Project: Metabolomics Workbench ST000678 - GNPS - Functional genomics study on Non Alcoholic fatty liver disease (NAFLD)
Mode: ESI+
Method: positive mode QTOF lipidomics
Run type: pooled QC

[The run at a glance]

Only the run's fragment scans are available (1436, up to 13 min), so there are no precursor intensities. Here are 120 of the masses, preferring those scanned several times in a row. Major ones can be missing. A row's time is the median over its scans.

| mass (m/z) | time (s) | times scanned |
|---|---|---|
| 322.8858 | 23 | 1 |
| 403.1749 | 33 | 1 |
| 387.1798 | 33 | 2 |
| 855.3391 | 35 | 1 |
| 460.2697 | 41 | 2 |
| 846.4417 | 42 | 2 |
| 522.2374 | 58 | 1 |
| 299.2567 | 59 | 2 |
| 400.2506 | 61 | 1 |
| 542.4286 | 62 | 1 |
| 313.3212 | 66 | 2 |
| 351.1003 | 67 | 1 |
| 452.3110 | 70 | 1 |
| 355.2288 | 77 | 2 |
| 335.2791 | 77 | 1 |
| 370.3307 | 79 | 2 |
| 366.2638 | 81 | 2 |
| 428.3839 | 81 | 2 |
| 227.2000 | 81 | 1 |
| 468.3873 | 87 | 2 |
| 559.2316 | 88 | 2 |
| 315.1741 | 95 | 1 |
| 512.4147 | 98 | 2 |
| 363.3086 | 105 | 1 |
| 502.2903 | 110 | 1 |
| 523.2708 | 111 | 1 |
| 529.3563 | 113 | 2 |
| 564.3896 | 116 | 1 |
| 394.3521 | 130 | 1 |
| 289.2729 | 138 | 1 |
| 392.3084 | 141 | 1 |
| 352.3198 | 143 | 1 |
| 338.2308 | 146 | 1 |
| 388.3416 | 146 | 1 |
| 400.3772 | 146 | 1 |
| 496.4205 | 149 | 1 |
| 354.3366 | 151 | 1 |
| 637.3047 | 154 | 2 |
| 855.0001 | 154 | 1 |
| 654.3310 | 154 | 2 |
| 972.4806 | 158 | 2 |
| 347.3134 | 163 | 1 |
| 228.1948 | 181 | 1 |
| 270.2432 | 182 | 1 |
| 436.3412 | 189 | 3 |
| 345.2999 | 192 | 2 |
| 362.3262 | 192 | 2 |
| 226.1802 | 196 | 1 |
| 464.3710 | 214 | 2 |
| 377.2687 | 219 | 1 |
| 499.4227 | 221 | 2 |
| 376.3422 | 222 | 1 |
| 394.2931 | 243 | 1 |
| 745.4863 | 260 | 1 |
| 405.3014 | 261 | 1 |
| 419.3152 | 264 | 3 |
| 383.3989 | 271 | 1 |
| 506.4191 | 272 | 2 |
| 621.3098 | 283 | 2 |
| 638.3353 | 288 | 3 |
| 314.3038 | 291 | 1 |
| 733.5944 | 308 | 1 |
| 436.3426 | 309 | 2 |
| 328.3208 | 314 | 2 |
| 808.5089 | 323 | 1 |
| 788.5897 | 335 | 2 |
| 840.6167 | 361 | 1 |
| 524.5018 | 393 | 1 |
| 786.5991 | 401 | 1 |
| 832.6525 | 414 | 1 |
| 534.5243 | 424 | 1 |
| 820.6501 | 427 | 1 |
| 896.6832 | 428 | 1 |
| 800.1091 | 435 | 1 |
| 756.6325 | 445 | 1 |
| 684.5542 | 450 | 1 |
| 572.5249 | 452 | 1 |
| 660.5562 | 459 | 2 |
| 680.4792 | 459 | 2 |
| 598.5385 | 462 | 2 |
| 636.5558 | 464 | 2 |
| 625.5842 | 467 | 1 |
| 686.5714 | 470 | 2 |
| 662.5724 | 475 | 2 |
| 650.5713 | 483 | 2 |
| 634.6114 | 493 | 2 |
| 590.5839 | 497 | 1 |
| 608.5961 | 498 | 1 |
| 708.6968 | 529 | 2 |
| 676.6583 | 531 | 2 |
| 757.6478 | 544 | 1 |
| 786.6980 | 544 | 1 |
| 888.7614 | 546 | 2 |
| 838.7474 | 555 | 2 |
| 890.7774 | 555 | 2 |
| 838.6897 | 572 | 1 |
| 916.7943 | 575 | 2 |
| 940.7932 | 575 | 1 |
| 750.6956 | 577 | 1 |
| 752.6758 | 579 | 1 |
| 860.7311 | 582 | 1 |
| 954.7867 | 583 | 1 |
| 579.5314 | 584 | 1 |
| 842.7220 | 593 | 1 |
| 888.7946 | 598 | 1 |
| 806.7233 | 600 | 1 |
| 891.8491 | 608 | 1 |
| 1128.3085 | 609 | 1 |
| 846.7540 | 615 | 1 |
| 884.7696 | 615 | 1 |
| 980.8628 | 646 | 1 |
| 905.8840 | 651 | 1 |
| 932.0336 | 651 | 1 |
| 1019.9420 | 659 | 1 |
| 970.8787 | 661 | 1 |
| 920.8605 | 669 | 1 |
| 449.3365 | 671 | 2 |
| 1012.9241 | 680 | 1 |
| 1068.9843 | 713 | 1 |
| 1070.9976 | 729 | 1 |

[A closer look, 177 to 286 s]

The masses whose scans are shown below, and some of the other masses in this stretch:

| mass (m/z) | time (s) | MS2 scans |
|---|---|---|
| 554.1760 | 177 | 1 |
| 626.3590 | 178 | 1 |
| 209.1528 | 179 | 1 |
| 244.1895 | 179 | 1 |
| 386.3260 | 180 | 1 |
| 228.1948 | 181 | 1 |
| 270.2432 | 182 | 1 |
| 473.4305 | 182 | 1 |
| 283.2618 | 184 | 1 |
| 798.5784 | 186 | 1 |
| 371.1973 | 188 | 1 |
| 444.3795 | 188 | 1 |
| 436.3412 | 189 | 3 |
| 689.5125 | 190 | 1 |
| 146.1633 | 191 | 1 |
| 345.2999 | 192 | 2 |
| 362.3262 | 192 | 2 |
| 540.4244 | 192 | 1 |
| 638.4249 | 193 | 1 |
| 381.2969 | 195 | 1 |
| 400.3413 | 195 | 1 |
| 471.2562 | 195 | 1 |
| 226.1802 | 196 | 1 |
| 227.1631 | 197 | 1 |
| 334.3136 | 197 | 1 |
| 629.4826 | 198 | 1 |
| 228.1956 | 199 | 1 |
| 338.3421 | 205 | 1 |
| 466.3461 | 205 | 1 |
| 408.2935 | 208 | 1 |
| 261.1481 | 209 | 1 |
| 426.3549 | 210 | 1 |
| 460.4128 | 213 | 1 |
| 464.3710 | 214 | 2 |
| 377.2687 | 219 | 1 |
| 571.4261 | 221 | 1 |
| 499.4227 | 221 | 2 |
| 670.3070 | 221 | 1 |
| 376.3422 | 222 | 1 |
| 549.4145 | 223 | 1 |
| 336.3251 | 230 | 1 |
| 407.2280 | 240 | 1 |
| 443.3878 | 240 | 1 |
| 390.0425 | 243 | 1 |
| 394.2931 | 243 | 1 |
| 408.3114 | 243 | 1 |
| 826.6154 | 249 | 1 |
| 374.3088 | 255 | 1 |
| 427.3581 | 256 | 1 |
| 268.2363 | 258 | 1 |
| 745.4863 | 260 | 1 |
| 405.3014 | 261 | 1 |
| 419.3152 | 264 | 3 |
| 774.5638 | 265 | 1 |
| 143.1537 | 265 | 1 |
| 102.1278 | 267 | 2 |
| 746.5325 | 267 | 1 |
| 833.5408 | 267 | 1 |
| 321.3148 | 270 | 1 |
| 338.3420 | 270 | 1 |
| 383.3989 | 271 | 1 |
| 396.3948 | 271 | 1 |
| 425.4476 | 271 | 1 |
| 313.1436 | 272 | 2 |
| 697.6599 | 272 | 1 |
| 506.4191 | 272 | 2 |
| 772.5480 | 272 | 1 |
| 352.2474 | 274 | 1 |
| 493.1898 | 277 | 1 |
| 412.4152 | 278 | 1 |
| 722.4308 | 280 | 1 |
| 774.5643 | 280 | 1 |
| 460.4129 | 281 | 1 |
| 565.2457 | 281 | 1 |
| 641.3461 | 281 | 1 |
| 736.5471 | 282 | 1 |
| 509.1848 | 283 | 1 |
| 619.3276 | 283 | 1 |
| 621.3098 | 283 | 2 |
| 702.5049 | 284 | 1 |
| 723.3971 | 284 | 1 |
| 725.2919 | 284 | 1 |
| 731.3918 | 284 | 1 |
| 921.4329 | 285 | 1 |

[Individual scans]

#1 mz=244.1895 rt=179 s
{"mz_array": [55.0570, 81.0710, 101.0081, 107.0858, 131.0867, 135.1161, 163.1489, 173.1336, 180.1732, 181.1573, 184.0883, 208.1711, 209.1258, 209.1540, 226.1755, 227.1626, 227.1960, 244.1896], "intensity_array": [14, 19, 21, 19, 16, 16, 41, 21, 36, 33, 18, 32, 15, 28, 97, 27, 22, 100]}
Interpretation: Ion formula C13H26NO3+; adduct and structure open. A better scan would help confirm this.

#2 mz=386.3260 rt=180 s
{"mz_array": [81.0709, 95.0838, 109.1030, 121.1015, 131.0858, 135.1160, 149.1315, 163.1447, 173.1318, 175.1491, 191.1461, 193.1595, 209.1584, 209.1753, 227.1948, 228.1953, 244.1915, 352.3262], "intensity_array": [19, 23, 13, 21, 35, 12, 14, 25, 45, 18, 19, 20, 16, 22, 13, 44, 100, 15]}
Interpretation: Ion formula probably C22H44NO4+. A better scan would help confirm this. Estimated probability 0.74.
Annotated peaks:
m/z 121.1015 C9H13+
m/z 131.0858 C10H11+
m/z 135.1160 C10H15+
m/z 149.1315 C11H17+
m/z 173.1318 C13H17+
m/z 175.1491 C13H19+
m/z 193.1595 C13H21O+
m/z 228.1953 C13H26NO2+
m/z 244.1915 C13H26NO3+

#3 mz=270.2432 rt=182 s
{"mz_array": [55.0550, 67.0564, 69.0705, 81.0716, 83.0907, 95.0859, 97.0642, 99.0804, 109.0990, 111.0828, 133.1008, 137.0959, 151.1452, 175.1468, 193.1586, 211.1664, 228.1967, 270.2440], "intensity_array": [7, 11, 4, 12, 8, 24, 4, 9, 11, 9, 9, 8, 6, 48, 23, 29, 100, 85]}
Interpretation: Ion formula C16H32NO2+; adduct and structure open. Estimated probability 0.98.
Annotated peaks:
m/z 55.0550 C4H7+
m/z 69.0705 C5H9+
m/z 95.0859 C7H11+
m/z 99.0804 C6H11O+
m/z 133.1008 C10H13+
m/z 137.0959 C9H13O+
m/z 175.1468 C13H19+
m/z 193.1586 C13H21O+
m/z 228.1967 C13H26NO2+ (C3H6 lost)
m/z 270.2440 C16H32NO2+ (precursor)

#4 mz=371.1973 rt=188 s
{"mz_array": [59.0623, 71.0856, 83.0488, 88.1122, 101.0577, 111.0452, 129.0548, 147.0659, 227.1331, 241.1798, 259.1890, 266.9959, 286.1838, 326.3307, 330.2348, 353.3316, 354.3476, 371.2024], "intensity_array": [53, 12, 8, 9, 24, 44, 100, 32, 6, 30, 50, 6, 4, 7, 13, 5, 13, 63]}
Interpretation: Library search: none. Formula: undetermined. Fragments with one fitting formula: 88.1122 C5H14N+, 71.0856 C5H11+.

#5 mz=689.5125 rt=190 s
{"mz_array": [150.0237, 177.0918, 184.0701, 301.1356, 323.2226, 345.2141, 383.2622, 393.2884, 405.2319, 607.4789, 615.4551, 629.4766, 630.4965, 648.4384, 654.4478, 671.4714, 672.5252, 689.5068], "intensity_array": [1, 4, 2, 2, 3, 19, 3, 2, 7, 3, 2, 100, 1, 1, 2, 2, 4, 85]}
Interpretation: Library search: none. Candidate ion formulas, none certain: C37H73N2O7S+ 0.08.

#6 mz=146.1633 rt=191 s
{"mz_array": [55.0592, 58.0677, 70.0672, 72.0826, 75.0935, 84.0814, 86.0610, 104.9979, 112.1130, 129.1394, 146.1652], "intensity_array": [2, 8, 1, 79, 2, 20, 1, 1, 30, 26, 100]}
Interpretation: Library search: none. Formula: undetermined.

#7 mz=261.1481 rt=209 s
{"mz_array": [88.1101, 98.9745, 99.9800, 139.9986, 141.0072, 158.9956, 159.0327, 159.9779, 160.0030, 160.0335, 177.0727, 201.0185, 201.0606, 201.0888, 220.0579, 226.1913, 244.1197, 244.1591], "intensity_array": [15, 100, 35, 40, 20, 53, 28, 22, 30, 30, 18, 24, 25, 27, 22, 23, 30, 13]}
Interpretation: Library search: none. Formula: undetermined.

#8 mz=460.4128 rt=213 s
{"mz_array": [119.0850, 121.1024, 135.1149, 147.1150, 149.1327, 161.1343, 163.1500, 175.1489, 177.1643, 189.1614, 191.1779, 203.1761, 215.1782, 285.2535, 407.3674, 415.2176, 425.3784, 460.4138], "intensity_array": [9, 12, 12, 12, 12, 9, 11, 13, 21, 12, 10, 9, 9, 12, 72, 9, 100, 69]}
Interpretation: Ion C30H54NO2+, likely [M+NH4]+ of C30H50O2; structure open. Estimated probability 0.94. Class: Prenol lipids.
Annotated peaks:
m/z 119.0850 C9H11+
m/z 149.1327 C11H17+
m/z 175.1489 C13H19+
m/z 177.1643 C13H21+
m/z 191.1779 C14H23+
m/z 215.1782 C16H23+
m/z 407.3674 C30H47+ (2 H2O + NH3 lost)
m/z 425.3784 C30H49O+ (H2O + NH3 lost)
m/z 460.4138 C30H54NO2+ (precursor)
Structure candidates for C30H50O2 [M+NH4]+, most likely first:
0.21 diepoxysqualene, CC(=CCCC=C(C)CCC=C(C)CCC1OC1(C)C)CCC=C(C)CCC1OC1(C)C
0.04 CC(=CCCC=C(C)CCC1OC1(C)C)CCC=C(C)CCC=C(C)CCC1OC1(C)C
0.03 Lup-20(29)-ene-2alpha,3beta-diol, C=C(C)C1CCC2(C)CCC3(C)C(CCC4C5(C)CC(O)C(O)C(C)(C)C5CCC43C)C12
0.72 none of these

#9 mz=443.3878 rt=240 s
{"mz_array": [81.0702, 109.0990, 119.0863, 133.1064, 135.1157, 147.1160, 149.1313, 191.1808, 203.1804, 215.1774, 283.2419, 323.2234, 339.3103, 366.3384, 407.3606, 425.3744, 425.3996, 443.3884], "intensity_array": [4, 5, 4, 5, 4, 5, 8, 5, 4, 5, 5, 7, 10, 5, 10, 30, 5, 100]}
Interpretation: Ion formula C30H51O2+; adduct and structure open. Estimated probability 1.00.
Annotated peaks:
m/z 81.0702 C6H9+
m/z 119.0863 C9H11+
m/z 135.1157 C10H15+
m/z 147.1160 C11H15+
m/z 149.1313 C11H17+
m/z 203.1804 C15H23+
m/z 283.2419 C21H31+
m/z 425.3744 C30H49O+ (H2O lost)
m/z 443.3884 C30H51O2+ (precursor)

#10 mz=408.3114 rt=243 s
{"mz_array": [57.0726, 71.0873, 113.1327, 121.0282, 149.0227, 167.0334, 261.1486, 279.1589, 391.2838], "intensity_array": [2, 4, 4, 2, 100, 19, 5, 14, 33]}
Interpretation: Ion C24H42NO4+, likely [M+NH4]+ of C24H38O4; structure open. Estimated probability 0.96. Class: Benzene and substituted derivatives.
Annotated peaks:
m/z 113.1327 C8H17+
m/z 149.0227 C8H5O3+
m/z 167.0334 C8H7O4+
m/z 279.1589 C16H23O4+
m/z 391.2838 C24H39O4+ (NH3 lost)

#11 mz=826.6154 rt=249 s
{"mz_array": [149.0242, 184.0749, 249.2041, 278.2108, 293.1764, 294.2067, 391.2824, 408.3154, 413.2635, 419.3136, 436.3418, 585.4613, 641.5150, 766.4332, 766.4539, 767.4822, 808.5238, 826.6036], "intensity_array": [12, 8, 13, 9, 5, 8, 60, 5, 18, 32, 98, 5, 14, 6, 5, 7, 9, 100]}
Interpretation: Ion formula probably C50H84NO8+. This ion alone may not settle the call. Estimated probability 0.66.
Annotated peaks:
m/z 149.0242 C8H5O3+
m/z 184.0749 C12H10NO+
m/z 249.2041 C13H29O4+
m/z 278.2108 C17H28NO2+
m/z 294.2067 C17H28NO3+
m/z 391.2824 C24H39O4+
m/z 419.3136 C26H43O4+
m/z 436.3418 C26H46NO4+
m/z 641.5150 C41H69O5+

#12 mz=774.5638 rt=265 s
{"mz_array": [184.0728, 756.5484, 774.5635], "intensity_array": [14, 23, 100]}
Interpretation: Probably PC 34:2;O, C42H80NO9P, as [M+H]+. Estimated probability 0.75.
Annotated peaks:
m/z 184.0728 C5H15NO4P+
m/z 756.5484 C42H79NO8P+ (H2O lost)
m/z 774.5635 C42H81NO9P+ (precursor)

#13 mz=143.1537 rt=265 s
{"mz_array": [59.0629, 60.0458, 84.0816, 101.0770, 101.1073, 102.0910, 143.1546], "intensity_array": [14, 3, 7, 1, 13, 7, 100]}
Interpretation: Ion C8H19N2+, likely [M+H]+ of C8H18N2; structure open.

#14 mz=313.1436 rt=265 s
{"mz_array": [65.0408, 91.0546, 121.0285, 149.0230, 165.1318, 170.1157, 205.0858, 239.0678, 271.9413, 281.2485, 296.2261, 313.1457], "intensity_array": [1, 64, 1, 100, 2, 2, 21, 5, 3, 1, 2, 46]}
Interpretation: Likely Benzyl butyl phthalate, CCCCOC(=O)c1ccccc1C(=O)OCc1ccccc1 or a close isomer (C19H20O4, [M+H]+). Estimated probability 0.81.
Annotated peaks:
m/z 91.0546 C7H7+
m/z 149.0230 C8H5O3+
m/z 205.0858 C12H13O3+
m/z 313.1457 C19H21O4+ (precursor)
Structure candidates for C19H20O4 [M+H]+, most likely first:
0.45 Benzyl butyl phthalate, CCCCOC(=O)c1ccccc1C(=O)OCc1ccccc1
0.55 none of these

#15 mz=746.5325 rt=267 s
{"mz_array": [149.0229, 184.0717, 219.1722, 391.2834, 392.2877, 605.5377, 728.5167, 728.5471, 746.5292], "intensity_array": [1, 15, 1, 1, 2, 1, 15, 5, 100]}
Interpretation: Probably PC 32:2;O, C40H76NO9P, as [M+H]+. Estimated probability 0.72.
Annotated peaks:
m/z 149.0229 C8H5O3+
m/z 391.2834 C24H39O4+
m/z 728.5167 C40H75NO8P+ (H2O lost)
m/z 746.5292 C40H77NO9P+ (precursor)

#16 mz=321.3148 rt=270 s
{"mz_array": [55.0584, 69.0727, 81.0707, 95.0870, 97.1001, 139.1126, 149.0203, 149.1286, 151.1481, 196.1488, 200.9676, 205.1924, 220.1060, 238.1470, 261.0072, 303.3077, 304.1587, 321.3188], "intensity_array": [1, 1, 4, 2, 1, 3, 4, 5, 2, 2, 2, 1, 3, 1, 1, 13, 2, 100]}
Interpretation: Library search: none. Formula: undetermined. Fragments with one fitting formula: 151.1481 C11H19+, 139.1126 C9H15O+, 97.1001 C7H13+, 81.0707 C6H9+.

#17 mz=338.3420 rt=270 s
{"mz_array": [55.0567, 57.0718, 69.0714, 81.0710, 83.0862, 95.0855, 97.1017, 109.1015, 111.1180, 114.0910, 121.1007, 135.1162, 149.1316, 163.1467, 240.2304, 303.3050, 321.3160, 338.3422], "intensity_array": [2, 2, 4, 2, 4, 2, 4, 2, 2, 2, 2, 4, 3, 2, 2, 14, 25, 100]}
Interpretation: Ion formula C22H44NO+; adduct and structure open. Estimated probability 1.00. Class: Fatty Acyls.
Annotated peaks:
m/z 83.0862 C6H11+
m/z 95.0855 C7H11+
m/z 97.1017 C7H13+
m/z 109.1015 C8H13+
m/z 114.0910 C6H12NO+
m/z 121.1007 C9H13+
m/z 135.1162 C10H15+
m/z 149.1316 C11H17+
m/z 240.2304 C15H30NO+ (C7H14 lost)
m/z 303.3050 C22H39+ (H2O + NH3 lost)
m/z 321.3160 C22H41O+ (NH3 lost)
m/z 338.3422 C22H44NO+ (precursor)

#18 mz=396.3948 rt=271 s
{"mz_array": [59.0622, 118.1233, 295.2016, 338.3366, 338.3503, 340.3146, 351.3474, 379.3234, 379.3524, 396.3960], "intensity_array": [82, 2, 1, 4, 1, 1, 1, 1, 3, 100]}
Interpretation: Ion formula probably C24H50N3O+. This ion alone may not settle the call.

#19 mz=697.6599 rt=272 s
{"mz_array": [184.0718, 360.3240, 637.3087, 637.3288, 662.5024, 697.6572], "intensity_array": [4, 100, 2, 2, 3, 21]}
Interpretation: Ion formula C44H86N2NaO2+; adduct and structure open. Estimated probability 0.94.

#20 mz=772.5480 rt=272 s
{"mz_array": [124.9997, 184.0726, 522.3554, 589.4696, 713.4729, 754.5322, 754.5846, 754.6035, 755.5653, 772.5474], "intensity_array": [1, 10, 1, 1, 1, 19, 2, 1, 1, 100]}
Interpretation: A weak lead: PC 34:3;O, C42H78NO9P, [M+H]+. This ion alone may not settle the call. Estimated probability 0.51.
Annotated peaks:
m/z 184.0726 C5H15NO4P+
m/z 754.5322 C42H77NO8P+ (H2O lost)
m/z 772.5474 C42H79NO9P+ (precursor)

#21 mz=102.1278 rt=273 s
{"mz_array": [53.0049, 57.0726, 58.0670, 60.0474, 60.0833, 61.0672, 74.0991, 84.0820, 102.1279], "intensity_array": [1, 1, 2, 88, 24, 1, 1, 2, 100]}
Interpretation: Ion formula probably C6H16N+.

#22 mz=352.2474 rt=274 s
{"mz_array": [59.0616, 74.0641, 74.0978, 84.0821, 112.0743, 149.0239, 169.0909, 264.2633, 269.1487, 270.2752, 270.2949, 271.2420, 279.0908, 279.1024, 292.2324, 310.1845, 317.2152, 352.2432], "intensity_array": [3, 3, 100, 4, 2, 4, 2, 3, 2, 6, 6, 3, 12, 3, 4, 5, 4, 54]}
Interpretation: Ion formula C20H34NO4+; adduct and structure open. A better scan would help confirm this.

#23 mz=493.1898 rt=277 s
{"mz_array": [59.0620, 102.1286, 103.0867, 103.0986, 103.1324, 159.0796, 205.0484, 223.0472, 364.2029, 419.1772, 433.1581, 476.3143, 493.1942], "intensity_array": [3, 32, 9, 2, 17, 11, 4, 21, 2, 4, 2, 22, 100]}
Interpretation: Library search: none. Formula: undetermined. Fragments with one fitting formula: 103.0986 C3H11N4+, 103.0867 C4H11N2O+, 102.1286 C6H16N+.

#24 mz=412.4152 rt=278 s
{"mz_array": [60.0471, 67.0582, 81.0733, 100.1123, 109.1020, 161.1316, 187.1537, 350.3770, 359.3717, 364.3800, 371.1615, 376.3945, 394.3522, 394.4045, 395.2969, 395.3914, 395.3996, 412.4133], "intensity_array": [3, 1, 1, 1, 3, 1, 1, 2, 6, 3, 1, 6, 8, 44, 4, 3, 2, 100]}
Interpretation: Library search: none. Candidate ion formulas, none certain: C26H54NO2+ 0.95. The first would be C26H53NO2 as [M+H]+. Under C26H54NO2+: fragment formulas: 394.4045 C26H52NO+, 376.3945 C26H50N+, 350.3770 C24H48N+, 109.1020 C8H13+. Neutral losses: H2O to 394.4045, 2 H2O to 376.3945.

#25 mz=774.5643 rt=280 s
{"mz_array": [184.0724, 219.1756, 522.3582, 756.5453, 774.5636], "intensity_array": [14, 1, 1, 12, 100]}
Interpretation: Probably PC 34:2;O, C42H80NO9P, as [M+H]+. Estimated probability 0.75.
Annotated peaks:
m/z 184.0724 C5H15NO4P+
m/z 219.1756 C15H23O+
m/z 774.5636 C42H81NO9P+ (precursor)

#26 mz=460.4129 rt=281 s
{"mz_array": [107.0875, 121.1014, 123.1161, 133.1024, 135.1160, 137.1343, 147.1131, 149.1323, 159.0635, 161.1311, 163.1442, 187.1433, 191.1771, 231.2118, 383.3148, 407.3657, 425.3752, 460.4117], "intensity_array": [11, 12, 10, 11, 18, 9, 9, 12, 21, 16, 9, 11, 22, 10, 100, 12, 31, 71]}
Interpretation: Ion formula C30H54NO2+; adduct and structure open. A better scan would help confirm this.

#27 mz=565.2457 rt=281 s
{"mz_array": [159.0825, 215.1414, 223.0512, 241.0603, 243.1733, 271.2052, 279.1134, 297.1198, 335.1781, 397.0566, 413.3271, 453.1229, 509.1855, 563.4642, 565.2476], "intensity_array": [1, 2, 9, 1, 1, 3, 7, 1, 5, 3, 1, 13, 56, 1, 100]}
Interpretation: Ion formula probably C29H43O7P2+. Estimated probability 0.58.
Annotated peaks:
m/z 223.0512 C11H12O3P+
m/z 271.2052 C19H27O+
m/z 453.1229 C21H27O7P2+
m/z 509.1855 C25H35O7P2+ (C4H8 lost)
m/z 565.2476 C29H43O7P2+ (precursor)

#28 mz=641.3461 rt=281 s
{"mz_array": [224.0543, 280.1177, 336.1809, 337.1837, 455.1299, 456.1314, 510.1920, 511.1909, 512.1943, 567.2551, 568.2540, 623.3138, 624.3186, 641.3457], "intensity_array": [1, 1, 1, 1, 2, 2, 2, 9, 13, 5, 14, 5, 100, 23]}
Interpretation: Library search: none. Candidate ion formulas, none certain: C28H53N2O14+ 0.16. Neutral losses: NH3 to 624.3186.

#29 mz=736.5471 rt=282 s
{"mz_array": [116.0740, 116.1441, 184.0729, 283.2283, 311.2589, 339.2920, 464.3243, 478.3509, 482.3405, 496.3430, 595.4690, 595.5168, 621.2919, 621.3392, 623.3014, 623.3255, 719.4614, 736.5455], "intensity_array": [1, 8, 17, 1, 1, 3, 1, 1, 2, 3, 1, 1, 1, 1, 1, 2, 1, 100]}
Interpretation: Ion formula probably C39H79NO9P+. Estimated probability 0.63.
Annotated peaks:
m/z 116.1441 C7H18N+
m/z 184.0729 C5H15NO4P+
m/z 311.2589 C19H35O3+
m/z 339.2920 C24H37N+•
m/z 595.4690 C32H68O7P+
m/z 736.5455 C39H79NO9P+ (precursor)

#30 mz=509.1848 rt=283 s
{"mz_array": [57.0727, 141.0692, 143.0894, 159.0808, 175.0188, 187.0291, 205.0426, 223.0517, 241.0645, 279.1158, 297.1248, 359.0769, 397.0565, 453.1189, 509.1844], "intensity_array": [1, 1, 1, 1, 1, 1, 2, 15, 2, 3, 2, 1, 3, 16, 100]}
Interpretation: Reads as metal adduct ion. Estimated probability 0.66.

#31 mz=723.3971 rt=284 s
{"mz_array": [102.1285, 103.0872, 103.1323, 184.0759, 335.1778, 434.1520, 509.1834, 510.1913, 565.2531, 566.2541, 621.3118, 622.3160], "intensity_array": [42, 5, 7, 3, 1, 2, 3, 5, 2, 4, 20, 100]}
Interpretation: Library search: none. Formula: undetermined. Fragments with one fitting formula: 103.0872 C4H11N2O+, 102.1285 C6H16N+.

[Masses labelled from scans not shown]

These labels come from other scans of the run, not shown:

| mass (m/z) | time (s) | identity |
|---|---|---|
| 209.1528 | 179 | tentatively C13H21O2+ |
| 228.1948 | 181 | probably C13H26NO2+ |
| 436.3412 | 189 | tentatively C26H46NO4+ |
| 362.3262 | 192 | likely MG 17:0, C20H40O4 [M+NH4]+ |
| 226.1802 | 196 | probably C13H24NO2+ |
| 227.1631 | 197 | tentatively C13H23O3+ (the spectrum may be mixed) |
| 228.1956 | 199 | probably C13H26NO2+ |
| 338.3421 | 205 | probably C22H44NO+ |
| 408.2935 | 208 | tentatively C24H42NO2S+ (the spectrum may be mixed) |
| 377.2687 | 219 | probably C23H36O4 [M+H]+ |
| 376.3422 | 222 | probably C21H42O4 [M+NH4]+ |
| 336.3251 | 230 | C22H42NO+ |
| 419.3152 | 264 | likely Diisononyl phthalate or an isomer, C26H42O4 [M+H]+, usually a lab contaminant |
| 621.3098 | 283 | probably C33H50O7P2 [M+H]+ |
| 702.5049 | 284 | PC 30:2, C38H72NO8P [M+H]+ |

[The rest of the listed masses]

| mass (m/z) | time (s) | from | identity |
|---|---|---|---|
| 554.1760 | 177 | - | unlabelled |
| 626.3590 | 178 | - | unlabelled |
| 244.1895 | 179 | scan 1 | probably C13H26NO3+ |
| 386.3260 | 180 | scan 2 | tentatively C22H44NO4+ |
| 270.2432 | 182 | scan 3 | C16H32NO2+ |
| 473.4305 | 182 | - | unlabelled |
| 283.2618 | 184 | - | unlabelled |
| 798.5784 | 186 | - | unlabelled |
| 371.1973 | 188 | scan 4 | unlabelled |
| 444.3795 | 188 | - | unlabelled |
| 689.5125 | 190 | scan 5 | unlabelled |
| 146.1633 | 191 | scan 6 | unlabelled |
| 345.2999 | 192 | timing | probably [M+H]+ of the molecule that gives 362.3262 (likely MG 17:0) |
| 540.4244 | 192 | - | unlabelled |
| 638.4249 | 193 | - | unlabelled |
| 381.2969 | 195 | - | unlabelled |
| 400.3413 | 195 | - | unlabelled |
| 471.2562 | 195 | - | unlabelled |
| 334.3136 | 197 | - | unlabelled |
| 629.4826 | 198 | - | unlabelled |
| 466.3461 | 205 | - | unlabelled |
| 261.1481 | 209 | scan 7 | unlabelled |
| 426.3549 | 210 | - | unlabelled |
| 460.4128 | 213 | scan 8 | probably C30H50O2 [M+NH4]+ |
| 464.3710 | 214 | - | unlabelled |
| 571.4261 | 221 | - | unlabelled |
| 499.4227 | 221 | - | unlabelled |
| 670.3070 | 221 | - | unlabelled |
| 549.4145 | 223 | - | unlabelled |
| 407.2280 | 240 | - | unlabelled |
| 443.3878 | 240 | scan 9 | C30H51O2+ |
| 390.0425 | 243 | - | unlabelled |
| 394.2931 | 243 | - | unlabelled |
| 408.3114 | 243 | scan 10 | probably C24H38O4 [M+NH4]+ |
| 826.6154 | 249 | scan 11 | tentatively C50H84NO8+ |
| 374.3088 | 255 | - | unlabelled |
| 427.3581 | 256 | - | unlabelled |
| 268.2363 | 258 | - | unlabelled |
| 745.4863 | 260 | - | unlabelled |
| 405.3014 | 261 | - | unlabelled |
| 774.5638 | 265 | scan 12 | likely PC 34:2;O, C42H80NO9P [M+H]+ |
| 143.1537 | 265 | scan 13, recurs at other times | probably C8H18N2 [M+H]+ (perhaps background, or a peak's tail) |
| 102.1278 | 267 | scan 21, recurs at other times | tentatively C6H16N+ (perhaps background, or a peak's tail) |
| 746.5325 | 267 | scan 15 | likely PC 32:2;O, C40H76NO9P [M+H]+ |
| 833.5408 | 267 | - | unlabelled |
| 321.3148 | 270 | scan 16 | unlabelled |
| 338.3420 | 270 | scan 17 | C22H44NO+ |
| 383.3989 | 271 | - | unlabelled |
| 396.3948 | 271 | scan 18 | tentatively C24H50N3O+ |
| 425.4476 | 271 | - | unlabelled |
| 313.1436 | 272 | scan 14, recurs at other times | likely Benzyl butyl phthalate or an isomer, C19H20O4 [M+H]+, usually a lab contaminant (perhaps background, or a peak's tail) |
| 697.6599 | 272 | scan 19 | C44H86N2NaO2+ |
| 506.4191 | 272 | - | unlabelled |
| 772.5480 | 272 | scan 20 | tentatively PC 34:3;O, C42H78NO9P [M+H]+ |
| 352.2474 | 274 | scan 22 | probably C20H34NO4+ |
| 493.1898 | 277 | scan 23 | unlabelled |
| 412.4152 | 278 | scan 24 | unlabelled |
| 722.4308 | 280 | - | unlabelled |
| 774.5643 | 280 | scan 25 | likely PC 34:2;O, C42H80NO9P [M+H]+ |
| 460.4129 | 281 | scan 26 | probably C30H54NO2+ |
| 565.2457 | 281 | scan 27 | tentatively C29H43O7P2+ |
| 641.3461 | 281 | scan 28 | unlabelled |
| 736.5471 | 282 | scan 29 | tentatively C39H79NO9P+ |
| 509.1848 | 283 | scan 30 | probably a metal adduct ion |
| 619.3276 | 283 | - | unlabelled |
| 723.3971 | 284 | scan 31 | unlabelled |
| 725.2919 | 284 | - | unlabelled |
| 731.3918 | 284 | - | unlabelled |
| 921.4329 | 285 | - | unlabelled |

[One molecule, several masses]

- At 192 s, 2 masses probably come from one molecule, likely MG 17:0 (C20H40O4): 362.3262 [M+NH4]+ and 345.2999 [M+H]+.